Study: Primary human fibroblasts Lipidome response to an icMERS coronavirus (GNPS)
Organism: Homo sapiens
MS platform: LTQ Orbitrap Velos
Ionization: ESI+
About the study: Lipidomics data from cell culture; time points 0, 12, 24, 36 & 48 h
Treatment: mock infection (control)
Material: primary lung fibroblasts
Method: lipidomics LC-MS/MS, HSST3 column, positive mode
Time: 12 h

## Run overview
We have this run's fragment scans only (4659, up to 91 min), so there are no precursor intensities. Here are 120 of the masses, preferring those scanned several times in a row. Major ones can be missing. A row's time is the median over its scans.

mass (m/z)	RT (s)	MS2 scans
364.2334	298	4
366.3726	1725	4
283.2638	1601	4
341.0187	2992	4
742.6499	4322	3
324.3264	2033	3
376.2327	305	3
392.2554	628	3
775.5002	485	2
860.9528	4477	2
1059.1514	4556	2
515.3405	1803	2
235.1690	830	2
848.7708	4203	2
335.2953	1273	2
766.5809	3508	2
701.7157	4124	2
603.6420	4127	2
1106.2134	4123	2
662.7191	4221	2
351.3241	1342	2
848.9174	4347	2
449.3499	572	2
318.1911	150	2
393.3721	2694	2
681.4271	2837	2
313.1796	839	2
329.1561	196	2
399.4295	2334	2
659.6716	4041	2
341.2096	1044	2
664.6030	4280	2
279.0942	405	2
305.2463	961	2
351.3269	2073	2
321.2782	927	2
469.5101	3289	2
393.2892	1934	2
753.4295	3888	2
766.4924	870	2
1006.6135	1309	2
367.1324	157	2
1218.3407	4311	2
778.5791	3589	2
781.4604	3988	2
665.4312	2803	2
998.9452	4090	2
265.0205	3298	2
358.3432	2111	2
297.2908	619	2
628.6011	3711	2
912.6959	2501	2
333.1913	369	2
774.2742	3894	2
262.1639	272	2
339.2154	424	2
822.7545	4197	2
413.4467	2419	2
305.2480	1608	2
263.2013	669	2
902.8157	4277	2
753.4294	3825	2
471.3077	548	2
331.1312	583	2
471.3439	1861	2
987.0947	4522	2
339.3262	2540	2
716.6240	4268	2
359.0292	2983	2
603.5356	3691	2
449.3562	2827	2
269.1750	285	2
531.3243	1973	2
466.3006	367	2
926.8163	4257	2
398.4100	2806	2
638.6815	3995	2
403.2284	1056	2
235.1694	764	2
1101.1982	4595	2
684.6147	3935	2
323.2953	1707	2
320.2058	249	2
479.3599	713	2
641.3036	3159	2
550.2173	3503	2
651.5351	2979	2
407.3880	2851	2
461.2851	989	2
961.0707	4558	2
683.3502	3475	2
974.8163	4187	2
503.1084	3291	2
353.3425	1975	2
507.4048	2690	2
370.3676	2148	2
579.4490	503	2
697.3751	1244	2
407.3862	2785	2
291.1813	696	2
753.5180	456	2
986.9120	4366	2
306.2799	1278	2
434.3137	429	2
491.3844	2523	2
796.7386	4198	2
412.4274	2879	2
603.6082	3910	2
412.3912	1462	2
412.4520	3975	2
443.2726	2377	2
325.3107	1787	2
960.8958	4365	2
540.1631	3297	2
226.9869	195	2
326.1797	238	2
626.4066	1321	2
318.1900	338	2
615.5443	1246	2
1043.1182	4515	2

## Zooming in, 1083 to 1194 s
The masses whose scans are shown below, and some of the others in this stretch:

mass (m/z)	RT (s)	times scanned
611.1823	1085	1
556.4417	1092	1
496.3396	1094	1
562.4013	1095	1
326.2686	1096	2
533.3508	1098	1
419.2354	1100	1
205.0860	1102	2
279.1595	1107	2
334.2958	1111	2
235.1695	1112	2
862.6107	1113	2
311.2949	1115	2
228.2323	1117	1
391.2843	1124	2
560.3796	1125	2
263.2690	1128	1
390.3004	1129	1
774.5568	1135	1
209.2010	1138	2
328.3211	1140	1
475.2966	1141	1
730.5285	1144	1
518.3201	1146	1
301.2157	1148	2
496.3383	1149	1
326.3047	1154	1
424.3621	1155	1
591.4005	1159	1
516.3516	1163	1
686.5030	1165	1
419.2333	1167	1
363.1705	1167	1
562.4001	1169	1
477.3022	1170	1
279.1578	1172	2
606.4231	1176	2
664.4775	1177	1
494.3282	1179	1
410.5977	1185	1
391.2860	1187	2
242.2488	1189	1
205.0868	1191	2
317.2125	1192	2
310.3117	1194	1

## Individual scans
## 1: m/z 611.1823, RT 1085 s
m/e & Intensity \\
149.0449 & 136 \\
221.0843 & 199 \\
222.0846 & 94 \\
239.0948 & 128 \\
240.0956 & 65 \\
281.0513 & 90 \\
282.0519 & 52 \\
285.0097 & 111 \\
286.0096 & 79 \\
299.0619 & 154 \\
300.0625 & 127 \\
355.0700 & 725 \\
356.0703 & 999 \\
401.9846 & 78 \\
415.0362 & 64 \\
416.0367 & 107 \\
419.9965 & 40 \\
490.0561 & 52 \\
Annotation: Reads as siloxane background ion.

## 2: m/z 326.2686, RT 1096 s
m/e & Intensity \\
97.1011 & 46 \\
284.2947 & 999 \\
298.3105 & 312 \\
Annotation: Ion formula probably C19H36NO3+. A better scan would help confirm this.

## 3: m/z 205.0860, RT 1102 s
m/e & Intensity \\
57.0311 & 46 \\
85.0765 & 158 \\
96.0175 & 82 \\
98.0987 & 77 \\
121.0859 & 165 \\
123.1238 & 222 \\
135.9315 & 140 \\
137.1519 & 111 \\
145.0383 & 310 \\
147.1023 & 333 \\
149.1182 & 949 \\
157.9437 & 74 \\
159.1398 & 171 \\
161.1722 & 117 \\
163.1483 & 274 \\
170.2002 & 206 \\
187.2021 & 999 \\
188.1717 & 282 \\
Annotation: Ion formula C12H13O3+; adduct and structure open. A better scan would help confirm this. Some main peaks are unassigned, so the spectrum may be mixed.

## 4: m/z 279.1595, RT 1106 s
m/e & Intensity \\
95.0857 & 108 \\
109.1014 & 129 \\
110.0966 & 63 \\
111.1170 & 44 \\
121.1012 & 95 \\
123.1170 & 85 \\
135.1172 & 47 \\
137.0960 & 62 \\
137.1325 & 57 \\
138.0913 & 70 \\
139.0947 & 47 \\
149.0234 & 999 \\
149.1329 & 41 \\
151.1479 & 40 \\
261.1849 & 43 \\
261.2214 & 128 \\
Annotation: C16H23O4+; most likely C16H22O4 as [M+H]+. No structure assigned. Class: Benzene and substituted derivatives.
Assigned peaks:
95.0857 = C7H11+
109.1014 = C8H13+
111.1170 = C8H15+
121.1012 = C9H13+
123.1170 = C9H15+
135.1172 = C10H15+
137.0960 = C9H13O+
137.1325 = C10H17+
149.0234 = C8H5O3+
149.1329 = C11H17+
151.1479 = C11H19+
Ranked candidates for C16H22O4 [M+H]+:
0.20 Dibutyl phthalate, CCCCOC(=O)c1ccccc1C(=O)OCCCC
0.11 Diisobutyl phthalate, CC(C)COC(=O)c1ccccc1C(=O)OCC(C)C
0.06 MEHP, CCCCC(CC)COC(=O)c1ccccc1C(=O)O
0.04 Octyl hydrogen phthalate, CCCCCCCCOC(=O)c1ccccc1C(=O)O
0.59 something else

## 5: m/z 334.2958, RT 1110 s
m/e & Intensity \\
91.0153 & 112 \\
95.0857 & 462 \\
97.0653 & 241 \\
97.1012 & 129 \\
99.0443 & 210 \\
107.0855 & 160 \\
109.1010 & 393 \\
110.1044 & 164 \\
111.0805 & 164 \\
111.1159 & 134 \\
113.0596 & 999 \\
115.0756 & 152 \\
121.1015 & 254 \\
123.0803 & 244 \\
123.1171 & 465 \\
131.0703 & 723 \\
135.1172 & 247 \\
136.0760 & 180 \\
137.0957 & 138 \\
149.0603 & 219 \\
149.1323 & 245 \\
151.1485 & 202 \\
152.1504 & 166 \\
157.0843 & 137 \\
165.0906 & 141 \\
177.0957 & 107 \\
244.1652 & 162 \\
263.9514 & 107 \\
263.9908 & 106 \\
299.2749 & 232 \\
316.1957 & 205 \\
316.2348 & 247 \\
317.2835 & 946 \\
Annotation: Ion formula probably C18H40NO4+. This spectrum alone may not be enough to confirm it.
Assigned peaks:
95.0857 = C7H11+
97.0653 = C6H9O+
97.1012 = C7H13+
99.0443 = C5H7O2+
107.0855 = C8H11+
109.1010 = C8H13+
111.0805 = C7H11O+
111.1159 = C8H15+
113.0596 = C6H9O2+
115.0756 = C6H11O2+
121.1015 = C9H13+
123.0803 = C8H11O+
123.1171 = C9H15+
131.0703 = C6H11O3+
135.1172 = C10H15+
137.0957 = C9H13O+
149.1323 = C11H17+
151.1485 = C11H19+
Ranked candidates for C18H36O4 [M+NH4]+:
0.40 9,10-Dihydroxystearic acid, CCCCCCCCC(O)C(O)CCCCCCCC(=O)O
0.60 something else

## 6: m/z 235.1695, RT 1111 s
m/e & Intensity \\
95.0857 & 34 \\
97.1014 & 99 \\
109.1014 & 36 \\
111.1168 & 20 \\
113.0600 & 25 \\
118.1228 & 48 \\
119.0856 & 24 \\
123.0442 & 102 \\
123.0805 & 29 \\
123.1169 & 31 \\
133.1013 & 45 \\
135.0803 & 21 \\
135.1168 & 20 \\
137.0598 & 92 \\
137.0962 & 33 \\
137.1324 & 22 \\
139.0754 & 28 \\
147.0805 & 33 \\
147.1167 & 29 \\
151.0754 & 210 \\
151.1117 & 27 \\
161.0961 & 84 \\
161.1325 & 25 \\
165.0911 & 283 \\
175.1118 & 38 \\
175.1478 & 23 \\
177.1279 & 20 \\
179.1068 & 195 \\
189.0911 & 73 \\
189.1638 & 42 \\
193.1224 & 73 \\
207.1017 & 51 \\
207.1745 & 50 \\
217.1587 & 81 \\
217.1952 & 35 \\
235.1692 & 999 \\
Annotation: C15H23O2+; most likely C15H22O2 as [M+H]+. No structure assigned.
Assigned peaks:
95.0857 = C7H11+
97.1014 = C7H13+
109.1014 = C8H13+
111.1168 = C8H15+
113.0600 = C6H9O2+
119.0856 = C9H11+
123.0442 = C7H7O2+
123.0805 = C8H11O+
123.1169 = C9H15+
133.1013 = C10H13+
135.0803 = C9H11O+
135.1168 = C10H15+
137.0598 = C8H9O2+ (loss of C7H14)
137.0962 = C9H13O+ (loss of C6H10O)
137.1324 = C10H17+ (loss of C5H6O2)
139.0754 = C8H11O2+ (loss of C7H12)
147.0805 = C10H11O+ (loss of C5H12O)
147.1167 = C11H15+ (loss of C4H8O2)
151.0754 = C9H11O2+ (loss of C6H12)
151.1117 = C10H15O+ (loss of C5H8O)
161.0961 = C11H13O+ (loss of C4H10O)
161.1325 = C12H17+ (loss of C3H6O2)
165.0911 = C10H13O2+ (loss of C5H10)
175.1118 = C12H15O+ (loss of C3H8O)
175.1478 = C13H19+ (loss of C2H4O2)
177.1279 = C12H17O+ (loss of C3H6O)
179.1068 = C11H15O2+ (loss of C4H8)
189.1638 = C14H21+ (loss of CH2O2)
193.1224 = C12H17O2+ (loss of C3H6)
207.1745 = C14H23O+ (loss of CO)
217.1587 = C15H21O+ (loss of H2O)
235.1692 = C15H23O2+ (precursor)

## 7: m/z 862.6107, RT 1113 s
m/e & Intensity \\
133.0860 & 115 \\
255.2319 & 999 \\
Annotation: Tentatively CCCCCCCCCCCCCC(=O)OCCOCCOCCOCCOCCOCCOCCOCCOCCOCCOCCOCCOCCOCCO or a related isomer (C42H84O16, [M+NH4]+). Class: Fatty Acyls.
Assigned peaks:
133.0860 = C6H13O3+
255.2319 = C16H31O2+
Ranked candidates for C42H84O16 [M+NH4]+:
0.45 CCCCCCCCCCCCCC(=O)OCCOCCOCCOCCOCCOCCOCCOCCOCCOCCOCCOCCOCCOCCO
0.55 something else

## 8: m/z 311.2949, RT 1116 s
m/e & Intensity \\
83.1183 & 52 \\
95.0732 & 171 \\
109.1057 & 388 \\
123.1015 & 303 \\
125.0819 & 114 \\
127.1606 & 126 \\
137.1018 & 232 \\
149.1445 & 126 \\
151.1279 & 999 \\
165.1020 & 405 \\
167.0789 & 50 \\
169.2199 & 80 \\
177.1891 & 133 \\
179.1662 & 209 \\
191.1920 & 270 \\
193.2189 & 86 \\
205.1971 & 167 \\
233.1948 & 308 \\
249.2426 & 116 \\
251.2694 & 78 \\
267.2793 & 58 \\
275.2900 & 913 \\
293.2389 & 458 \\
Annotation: Ion formula probably C20H39O2+. Some main peaks are unassigned, so the spectrum may be mixed.

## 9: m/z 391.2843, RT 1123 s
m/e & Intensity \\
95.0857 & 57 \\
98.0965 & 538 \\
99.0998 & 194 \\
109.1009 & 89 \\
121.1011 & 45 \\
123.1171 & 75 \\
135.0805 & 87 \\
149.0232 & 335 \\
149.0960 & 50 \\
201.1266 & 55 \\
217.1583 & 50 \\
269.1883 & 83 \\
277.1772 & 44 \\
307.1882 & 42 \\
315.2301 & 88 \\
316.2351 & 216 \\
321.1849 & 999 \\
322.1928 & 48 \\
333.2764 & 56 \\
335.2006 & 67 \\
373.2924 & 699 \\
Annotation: Ion formula probably C24H39O4+. A better scan would help confirm this. Some main peaks are unassigned, so the spectrum may be mixed.

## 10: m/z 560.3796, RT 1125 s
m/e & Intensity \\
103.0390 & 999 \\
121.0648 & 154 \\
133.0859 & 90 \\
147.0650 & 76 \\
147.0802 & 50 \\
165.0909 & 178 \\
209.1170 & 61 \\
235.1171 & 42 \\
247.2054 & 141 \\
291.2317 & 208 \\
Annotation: Tentatively CCCCCCCCCc1ccc(OCCOCCOCCOCCOCCOCCOCC(=O)O)cc1 or a related isomer (C29H50O9, [M+NH4]+).
Assigned peaks:
103.0390 = C4H7O3+
121.0648 = C8H9O+
133.0859 = C6H13O3+
147.0650 = C6H11O4+
147.0802 = C10H11O+
165.0909 = C10H13O2+
209.1170 = C12H17O3+
235.1171 = C10H19O6+
247.2054 = C17H27O+
291.2317 = C19H31O2+
Ranked candidates for C29H50O9 [M+NH4]+:
0.13 CCCCCCCCCc1ccc(OCCOCCOCCOCCOCCOCCOCC(=O)O)cc1
0.06 CCC(C)CCC(CC)c1ccc(OCCOCCOCCOCCOCCOCCOCC(=O)O)cc1
0.81 something else

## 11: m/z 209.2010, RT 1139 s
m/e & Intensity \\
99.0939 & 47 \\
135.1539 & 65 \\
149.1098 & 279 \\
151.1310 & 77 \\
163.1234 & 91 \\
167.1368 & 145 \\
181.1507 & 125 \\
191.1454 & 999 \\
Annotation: Ion formula C13H25N2+; adduct and structure open. A better scan would help confirm this. Some main peaks are unassigned, so the spectrum may be mixed.

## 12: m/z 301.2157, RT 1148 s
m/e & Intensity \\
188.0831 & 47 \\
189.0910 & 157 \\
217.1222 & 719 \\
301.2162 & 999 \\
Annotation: Ion formula C20H29O2+; adduct and structure open.
Assigned peaks:
189.0910 = C12H13O2+
217.1222 = C14H17O2+ (loss of C6H12)
301.2162 = C20H29O2+ (precursor)

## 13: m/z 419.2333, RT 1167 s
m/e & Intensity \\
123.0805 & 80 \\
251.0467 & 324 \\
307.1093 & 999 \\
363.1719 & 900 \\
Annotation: Tentatively CC(C)(C)c1ccc(OP(=O)(O)Oc2ccccc2C(C)(C)C)c(C(C)(C)C)c1 or a related isomer (C24H35O4P, [M+H]+). Class: Organic phosphoric acids and derivatives.
Assigned peaks:
123.0805 = C8H11O+
251.0467 = C12H12O4P+
307.1093 = C16H20O4P+
363.1719 = C20H28O4P+ (loss of C4H8)
Ranked candidates for C24H35O4P [M+H]+:
0.13 CC(C)(C)c1ccc(OP(=O)(O)Oc2ccccc2C(C)(C)C)c(C(C)(C)C)c1
0.05 CC(C)(C)c1ccc(OP(=O)(O)Oc2ccc(C(C)(C)C)cc2C(C)(C)C)cc1 (in silico)
0.82 something else

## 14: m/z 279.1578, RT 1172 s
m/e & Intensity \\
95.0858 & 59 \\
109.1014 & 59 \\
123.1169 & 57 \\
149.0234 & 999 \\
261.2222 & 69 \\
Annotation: Tentatively Dibutyl phthalate, CCCCOC(=O)c1ccccc1C(=O)OCCCC or a related isomer (C16H22O4, [M+H]+). Class: Benzene and substituted derivatives.
Assigned peaks:
95.0858 = C7H11+
109.1014 = C8H13+
123.1169 = C9H15+
149.0234 = C8H5O3+

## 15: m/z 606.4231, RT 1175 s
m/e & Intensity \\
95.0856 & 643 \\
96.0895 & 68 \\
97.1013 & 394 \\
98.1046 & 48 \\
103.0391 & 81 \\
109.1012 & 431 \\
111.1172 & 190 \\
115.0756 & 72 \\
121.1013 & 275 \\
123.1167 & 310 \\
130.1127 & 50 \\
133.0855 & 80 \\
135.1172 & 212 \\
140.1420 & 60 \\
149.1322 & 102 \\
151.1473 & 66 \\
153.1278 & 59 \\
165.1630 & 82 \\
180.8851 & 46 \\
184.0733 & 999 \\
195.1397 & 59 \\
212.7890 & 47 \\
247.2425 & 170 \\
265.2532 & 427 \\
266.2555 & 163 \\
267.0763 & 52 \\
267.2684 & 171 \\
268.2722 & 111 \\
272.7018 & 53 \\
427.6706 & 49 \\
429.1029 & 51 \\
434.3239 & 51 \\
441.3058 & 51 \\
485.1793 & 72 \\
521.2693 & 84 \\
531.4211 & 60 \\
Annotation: By mass alone: 149.1322 C11H17+, 135.1172 C10H15+, 123.1167 C9H15+, 121.1013 C9H13+, 111.1172 C8H15+, 109.1012 C8H13+, 103.0391 C4H7O3+, 97.1013 C7H13+, 95.0856 C7H11+.

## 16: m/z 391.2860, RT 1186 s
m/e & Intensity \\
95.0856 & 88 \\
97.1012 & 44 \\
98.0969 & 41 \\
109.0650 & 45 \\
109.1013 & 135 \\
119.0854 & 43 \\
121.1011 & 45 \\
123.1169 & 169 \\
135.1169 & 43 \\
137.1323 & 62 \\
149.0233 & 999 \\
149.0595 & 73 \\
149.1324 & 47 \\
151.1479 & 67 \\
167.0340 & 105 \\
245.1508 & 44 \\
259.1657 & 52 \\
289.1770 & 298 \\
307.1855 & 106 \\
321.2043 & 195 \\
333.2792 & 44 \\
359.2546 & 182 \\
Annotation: By mass alone: 151.1479 C11H19+, 137.1323 C10H17+, 123.1169 C9H15+, 109.1013 C8H13+, 95.0856 C7H11+. Candidate ion formulas, none certain: C24H39O4+, score 0.19.

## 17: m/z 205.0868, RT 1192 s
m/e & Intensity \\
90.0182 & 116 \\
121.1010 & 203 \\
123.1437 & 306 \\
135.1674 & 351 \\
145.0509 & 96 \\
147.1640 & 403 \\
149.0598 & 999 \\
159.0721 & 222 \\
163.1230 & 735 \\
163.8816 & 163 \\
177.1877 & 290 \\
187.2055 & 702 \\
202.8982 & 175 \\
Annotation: Ion formula C12H13O3+; adduct and structure open. A better scan would help confirm this. Some main peaks are unassigned, so the spectrum may be mixed.

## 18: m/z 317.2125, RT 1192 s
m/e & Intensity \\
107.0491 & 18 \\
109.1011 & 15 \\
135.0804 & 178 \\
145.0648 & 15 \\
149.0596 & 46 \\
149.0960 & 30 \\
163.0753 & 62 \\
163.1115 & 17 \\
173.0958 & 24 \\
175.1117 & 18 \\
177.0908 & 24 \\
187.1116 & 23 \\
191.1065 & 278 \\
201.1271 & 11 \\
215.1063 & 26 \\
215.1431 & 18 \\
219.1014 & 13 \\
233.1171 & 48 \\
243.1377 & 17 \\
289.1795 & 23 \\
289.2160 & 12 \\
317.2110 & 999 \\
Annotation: Ion formula C20H29O3+; adduct and structure open.
Assigned peaks:
107.0491 = C7H7O+
109.1011 = C8H13+
135.0804 = C9H11O+
145.0648 = C10H9O+
149.0596 = C9H9O2+
149.0960 = C10H13O+
163.0753 = C10H11O2+
163.1115 = C11H15O+
173.0958 = C12H13O+
175.1117 = C12H15O+
177.0908 = C11H13O2+
187.1116 = C13H15O+
191.1065 = C12H15O2+
201.1271 = C14H17O+
215.1063 = C14H15O2+
215.1431 = C15H19O+
219.1014 = C13H15O3+ (loss of C7H14)
233.1171 = C14H17O3+ (loss of C6H12)
243.1377 = C16H19O2+ (loss of C4H10O)
289.1795 = C18H25O3+ (loss of C2H4)
289.2160 = C19H29O2+ (loss of CO)
317.2110 = C20H29O3+ (precursor)

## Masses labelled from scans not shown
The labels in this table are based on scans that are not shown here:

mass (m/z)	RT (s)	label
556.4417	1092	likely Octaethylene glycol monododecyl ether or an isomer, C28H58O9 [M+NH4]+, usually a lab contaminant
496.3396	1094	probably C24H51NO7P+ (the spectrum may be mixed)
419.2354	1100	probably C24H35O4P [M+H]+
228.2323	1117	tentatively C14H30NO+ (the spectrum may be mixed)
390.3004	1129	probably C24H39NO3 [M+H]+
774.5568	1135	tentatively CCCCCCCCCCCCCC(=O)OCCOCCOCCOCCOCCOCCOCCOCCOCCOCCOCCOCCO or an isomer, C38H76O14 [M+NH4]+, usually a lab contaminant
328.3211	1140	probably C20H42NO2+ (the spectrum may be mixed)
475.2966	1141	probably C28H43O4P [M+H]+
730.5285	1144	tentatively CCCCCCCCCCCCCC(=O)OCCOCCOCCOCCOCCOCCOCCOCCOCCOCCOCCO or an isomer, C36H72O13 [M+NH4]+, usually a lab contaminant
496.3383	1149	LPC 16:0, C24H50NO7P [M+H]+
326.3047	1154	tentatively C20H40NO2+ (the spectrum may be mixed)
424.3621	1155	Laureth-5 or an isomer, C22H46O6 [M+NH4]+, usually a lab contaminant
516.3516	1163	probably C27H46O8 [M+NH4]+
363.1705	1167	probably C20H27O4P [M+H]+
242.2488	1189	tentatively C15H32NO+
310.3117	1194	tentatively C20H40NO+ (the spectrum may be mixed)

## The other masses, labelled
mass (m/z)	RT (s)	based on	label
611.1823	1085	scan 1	probably a siloxane background ion
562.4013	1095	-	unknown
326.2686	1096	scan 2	tentatively C19H36NO3+
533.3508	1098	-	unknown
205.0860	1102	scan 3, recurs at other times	probably C12H13O3+ (the spectrum may be mixed) (perhaps background, or a peak's tail)
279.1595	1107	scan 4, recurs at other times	probably C16H22O4 [M+H]+ (perhaps background, or a peak's tail)
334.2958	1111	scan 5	tentatively C18H40NO4+
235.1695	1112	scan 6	probably C15H22O2 [M+H]+
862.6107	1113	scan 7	tentatively CCCCCCCCCCCCCC(=O)OCCOCCOCCOCCOCCOCCOCCOCCOCCOCCOCCOCCOCCOCCO or an isomer, C42H84O16 [M+NH4]+, usually a lab contaminant
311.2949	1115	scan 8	tentatively C20H39O2+ (the spectrum may be mixed)
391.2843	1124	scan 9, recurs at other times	tentatively C24H39O4+ (the spectrum may be mixed) (perhaps background, or a peak's tail)
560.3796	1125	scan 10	tentatively CCCCCCCCCc1ccc(OCCOCCOCCOCCOCCOCCOCC(=O)O)cc1 or an isomer, C29H50O9 [M+NH4]+, usually a lab contaminant
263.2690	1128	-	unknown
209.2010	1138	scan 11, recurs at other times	probably C13H25N2+ (the spectrum may be mixed) (perhaps background, or a peak's tail)
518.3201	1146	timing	probably [M+Na]+ of the molecule that gives 496.3383 (LPC 16:0)
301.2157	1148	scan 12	C20H29O2+
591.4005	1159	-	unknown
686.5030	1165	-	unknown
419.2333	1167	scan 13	tentatively CC(C)(C)c1ccc(OP(=O)(O)Oc2ccccc2C(C)(C)C)c(C(C)(C)C)c1 or an isomer, C24H35O4P [M+H]+, usually a lab contaminant
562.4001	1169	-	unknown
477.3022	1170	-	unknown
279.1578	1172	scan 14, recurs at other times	tentatively Dibutyl phthalate or an isomer, C16H22O4 [M+H]+, usually a lab contaminant (perhaps background, or a peak's tail)
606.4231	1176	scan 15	unknown
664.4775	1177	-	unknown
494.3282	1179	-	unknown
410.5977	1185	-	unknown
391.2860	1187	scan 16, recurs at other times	unknown (perhaps background, or a peak's tail)
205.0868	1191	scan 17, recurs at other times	probably C12H13O3+ (the spectrum may be mixed) (perhaps background, or a peak's tail)
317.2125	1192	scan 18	C20H29O3+

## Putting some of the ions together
- At 1149 s, 2 masses probably come from one molecule, LPC 16:0 (C24H50NO7P): 496.3383 [M+H]+ and 518.3201 [M+Na]+.